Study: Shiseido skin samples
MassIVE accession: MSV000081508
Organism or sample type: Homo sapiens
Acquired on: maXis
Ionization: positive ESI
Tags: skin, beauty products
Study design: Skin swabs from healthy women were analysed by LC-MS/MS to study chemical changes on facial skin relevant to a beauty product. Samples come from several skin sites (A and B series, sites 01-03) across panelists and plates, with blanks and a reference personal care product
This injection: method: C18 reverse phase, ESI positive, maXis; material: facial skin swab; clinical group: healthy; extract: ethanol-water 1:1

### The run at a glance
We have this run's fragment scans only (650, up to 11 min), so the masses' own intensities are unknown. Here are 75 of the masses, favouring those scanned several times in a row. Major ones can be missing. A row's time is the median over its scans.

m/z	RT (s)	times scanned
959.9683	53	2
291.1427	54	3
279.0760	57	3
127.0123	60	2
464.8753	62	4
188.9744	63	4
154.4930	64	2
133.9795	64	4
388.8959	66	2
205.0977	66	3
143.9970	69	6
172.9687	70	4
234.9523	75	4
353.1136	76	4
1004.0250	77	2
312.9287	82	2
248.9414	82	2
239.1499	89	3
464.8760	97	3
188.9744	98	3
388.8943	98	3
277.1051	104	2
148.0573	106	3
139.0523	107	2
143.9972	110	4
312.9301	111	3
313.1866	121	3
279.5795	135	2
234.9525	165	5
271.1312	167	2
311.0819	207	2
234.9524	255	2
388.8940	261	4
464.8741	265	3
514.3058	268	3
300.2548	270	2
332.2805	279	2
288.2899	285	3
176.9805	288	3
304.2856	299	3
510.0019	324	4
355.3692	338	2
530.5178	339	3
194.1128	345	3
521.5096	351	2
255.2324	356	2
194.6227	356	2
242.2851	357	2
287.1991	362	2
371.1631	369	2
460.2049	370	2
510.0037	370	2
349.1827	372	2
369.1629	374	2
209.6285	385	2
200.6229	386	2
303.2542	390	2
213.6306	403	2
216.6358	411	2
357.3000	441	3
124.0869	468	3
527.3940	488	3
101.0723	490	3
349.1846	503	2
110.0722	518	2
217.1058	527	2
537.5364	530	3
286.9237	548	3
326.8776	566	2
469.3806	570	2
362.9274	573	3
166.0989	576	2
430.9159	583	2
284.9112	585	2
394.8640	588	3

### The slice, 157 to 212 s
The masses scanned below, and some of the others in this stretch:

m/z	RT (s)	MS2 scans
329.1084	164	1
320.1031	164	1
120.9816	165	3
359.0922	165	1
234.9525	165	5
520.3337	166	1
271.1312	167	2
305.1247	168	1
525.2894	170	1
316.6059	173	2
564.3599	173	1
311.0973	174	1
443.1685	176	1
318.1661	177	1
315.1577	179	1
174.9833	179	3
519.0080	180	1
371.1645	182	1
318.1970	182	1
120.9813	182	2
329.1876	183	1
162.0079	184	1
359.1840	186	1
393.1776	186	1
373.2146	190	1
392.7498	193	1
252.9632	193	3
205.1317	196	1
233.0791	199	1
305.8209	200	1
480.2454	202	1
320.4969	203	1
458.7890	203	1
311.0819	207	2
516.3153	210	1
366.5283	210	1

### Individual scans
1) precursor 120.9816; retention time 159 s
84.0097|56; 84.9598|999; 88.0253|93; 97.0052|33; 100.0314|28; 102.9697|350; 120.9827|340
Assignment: Likely inorganic or metal-containing ion. A better scan would help confirm this. (p = 0.75)

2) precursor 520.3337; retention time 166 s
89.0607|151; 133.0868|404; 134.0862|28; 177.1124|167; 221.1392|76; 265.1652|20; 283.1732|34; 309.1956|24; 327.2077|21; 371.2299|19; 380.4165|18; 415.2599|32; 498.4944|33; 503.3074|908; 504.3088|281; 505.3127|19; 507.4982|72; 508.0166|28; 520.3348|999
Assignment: [M+NH4]+ of C22H46O12, probably undecaethylene glycol, OCCOCCOCCOCCOCCOCCOCCOCCOCCOCCOCCO. (p = 0.84).
Annotated peaks:
- 520.3348 C22H50NO12+ (precursor)
- 503.3074 C22H47O12+ (loss of NH3)
- 221.1392 C10H21O5+ from *CCOCCOCCOCCOCCO
- 177.1124 C8H17O4+ from *CCOCCOCCOCCO
- 133.0868 C6H13O3+ from *CCOCCOCCO
- 89.0607 C4H9O2+ from *CCOCCO
Candidates for C22H46O12 [M+NH4]+, with the chance of each:
- 84% undecaethylene glycol, OCCOCCOCCOCCOCCOCCOCCOCCOCCOCCOCCO
- 16% none of these

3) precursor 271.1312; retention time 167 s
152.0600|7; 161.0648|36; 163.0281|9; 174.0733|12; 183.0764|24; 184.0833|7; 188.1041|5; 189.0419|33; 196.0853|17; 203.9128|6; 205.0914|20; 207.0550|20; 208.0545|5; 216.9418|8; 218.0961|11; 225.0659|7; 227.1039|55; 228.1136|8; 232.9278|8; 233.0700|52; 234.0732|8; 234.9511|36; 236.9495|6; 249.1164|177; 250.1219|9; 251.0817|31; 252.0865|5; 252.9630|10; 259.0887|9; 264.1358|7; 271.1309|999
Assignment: Likely calcium adduct ion: CaC9H24N2O3Na+. (p = 0.55)

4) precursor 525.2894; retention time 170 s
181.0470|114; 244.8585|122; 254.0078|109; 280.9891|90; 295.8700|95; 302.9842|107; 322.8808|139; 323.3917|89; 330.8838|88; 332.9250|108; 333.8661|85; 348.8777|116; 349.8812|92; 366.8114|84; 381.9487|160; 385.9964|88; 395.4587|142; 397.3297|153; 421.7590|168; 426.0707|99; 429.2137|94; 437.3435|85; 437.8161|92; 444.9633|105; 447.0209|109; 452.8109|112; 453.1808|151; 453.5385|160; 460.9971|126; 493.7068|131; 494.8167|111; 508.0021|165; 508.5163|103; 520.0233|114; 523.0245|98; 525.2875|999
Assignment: Appears at about the same time as scan 2, and the two masses fit one molecule, C22H46O12, as [M+NH4]+ there and [M+Na]+ here. The ion is then C22H46NaO12+.

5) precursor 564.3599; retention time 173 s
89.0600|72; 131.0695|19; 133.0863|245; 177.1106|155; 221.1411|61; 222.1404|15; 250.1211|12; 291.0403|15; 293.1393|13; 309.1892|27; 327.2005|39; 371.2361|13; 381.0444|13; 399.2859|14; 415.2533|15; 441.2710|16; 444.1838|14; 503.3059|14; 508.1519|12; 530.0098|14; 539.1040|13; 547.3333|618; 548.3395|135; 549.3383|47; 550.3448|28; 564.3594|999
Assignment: [M+NH4]+ of C24H50O13, probably dodecaethylene glycol, OCCOCCOCCOCCOCCOCCOCCOCCOCCOCCOCCOCCO. (p = 0.81). Class: Organooxygen compounds.
Annotated peaks:
- 564.3594 C24H54NO13+ (precursor)
- 547.3333 C24H51O13+ (loss of NH3)
- 327.2005 C14H31O8+ from *OCCOCCOCCOCCOCCOCCOCCO
- 309.1892 C14H29O7+ from *CCOCCOCCOCCOCCOCCOCCO
- 177.1106 C8H17O4+ from *CCOCCOCCOCCO
- 133.0863 C6H13O3+ from *CCOCCOCCO
- 89.0600 C4H9O2+ from *CCOCCO
Candidates for C24H50O13 [M+NH4]+, with the chance of each:
- 81% dodecaethylene glycol, OCCOCCOCCOCCOCCOCCOCCOCCOCCOCCOCCOCCO
- 19% none of these

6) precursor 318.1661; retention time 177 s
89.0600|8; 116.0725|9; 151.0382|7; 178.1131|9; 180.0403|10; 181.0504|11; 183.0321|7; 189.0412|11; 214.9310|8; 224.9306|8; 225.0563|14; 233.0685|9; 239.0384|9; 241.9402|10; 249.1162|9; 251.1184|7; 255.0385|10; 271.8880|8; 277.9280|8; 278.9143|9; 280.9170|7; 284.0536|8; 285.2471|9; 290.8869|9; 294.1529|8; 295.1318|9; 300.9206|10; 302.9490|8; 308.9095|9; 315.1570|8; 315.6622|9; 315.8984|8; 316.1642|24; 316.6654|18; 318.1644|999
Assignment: Tentative composition C16H25NNaO4+. Another ion of the same compound would help confirm this.

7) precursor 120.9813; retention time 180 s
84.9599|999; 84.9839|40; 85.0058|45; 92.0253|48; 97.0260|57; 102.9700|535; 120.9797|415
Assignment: Neutral losses: H2O to 102.9700, 2 H2O to 84.9599. No formula scored well. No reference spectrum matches.

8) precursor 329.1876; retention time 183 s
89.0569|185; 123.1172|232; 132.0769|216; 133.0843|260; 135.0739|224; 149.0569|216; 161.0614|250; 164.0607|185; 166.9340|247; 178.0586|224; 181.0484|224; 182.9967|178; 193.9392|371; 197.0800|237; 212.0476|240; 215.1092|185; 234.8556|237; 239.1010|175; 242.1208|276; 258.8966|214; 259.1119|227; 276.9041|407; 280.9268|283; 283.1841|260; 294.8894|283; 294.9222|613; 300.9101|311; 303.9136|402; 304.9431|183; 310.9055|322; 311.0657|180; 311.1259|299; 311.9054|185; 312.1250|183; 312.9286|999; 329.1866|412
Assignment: Tentative composition C19H25N2O3+. A better scan would help confirm this. Much of the strong signal is not assigned to this ion.

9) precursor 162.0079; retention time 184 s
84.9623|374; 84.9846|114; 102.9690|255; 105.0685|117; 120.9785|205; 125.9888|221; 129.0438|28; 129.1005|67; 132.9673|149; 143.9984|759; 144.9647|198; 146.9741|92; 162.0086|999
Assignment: Likely inorganic or metal-containing ion. (p = 0.80)

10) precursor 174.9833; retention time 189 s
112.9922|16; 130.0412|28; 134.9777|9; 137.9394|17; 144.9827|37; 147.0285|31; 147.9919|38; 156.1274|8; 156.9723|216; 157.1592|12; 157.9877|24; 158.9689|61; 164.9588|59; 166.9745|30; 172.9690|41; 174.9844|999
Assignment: Likely inorganic or metal-containing ion. A better scan would help confirm this. (p = 0.77)

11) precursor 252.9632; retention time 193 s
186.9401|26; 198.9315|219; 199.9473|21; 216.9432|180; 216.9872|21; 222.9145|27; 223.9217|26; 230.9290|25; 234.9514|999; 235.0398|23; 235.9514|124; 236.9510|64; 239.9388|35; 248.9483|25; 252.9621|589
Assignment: Likely inorganic or metal-containing ion. (p = 0.80)

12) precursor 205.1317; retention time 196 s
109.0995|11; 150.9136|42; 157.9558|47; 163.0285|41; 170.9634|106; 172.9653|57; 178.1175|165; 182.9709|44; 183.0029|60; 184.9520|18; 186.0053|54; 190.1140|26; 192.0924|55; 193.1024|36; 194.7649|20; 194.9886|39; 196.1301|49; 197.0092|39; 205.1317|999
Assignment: Composition C10H18N2NaO+; not identified further. A better scan would help confirm this.

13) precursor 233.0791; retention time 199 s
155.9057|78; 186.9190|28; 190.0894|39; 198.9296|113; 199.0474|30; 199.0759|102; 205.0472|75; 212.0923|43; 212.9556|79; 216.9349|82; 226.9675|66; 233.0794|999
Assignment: Tentative composition C11H14NaO4+. Another ion of the same compound would help confirm this.

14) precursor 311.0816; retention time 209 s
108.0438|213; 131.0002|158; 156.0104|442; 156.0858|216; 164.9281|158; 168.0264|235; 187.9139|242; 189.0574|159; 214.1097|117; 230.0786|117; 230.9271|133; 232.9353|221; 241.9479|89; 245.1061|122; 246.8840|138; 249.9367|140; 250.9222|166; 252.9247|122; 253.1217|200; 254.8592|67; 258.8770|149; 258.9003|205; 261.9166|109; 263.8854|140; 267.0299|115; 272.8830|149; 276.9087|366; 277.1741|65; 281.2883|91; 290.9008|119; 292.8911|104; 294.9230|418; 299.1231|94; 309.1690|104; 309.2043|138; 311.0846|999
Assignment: Composition C12H15N4O4S+; not identified further. A better scan would help confirm this. Much of the strong signal is not assigned to this ion.

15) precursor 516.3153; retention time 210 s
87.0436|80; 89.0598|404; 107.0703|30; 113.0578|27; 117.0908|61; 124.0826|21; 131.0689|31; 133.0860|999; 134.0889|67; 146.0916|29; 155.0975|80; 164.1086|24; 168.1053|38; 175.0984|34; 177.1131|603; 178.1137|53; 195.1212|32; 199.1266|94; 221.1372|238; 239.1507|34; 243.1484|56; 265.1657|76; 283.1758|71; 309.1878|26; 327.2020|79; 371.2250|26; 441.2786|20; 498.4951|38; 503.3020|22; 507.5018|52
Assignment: No formula scored well. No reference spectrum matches.

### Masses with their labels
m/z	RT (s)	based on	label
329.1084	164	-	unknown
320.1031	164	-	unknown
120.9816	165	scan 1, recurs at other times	probably an inorganic or metal-containing ion (perhaps background, or a peak's tail)
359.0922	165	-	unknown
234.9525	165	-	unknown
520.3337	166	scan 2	likely undecaethylene glycol, C22H46O12 [M+NH4]+, usually a lab contaminant
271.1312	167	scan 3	probably a calcium adduct ion
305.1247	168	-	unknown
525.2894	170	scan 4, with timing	probably [M+Na]+ of the molecule that gives 520.3337 (likely undecaethylene glycol), usually a lab contaminant
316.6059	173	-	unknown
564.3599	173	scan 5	likely dodecaethylene glycol, C24H50O13 [M+NH4]+, usually a lab contaminant
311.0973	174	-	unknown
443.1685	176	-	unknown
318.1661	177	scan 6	tentatively C16H25NNaO4+
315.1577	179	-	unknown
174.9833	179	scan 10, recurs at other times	probably an inorganic or metal-containing ion (perhaps background, or a peak's tail)
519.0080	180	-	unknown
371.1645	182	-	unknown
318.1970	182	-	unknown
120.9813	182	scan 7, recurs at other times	unknown (perhaps background, or a peak's tail)
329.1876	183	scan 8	tentatively C19H25N2O3+ (the spectrum may be mixed)
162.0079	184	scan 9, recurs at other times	probably an inorganic or metal-containing ion (perhaps background, or a peak's tail)
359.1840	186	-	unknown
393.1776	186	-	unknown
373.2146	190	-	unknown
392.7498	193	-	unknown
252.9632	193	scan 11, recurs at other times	probably an inorganic or metal-containing ion (perhaps background, or a peak's tail)
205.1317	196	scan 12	probably C10H18N2NaO+
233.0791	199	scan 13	tentatively C11H14NaO4+
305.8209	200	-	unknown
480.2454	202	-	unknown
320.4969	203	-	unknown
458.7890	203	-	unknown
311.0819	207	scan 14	probably C12H15N4O4S+ (the spectrum may be mixed)
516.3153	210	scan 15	unknown
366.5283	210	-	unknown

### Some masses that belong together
- At 166 s, 2 masses probably come from one molecule, likely undecaethylene glycol (C22H46O12), usually a lab contaminant: 520.3337 [M+NH4]+ and 525.2894 [M+Na]+.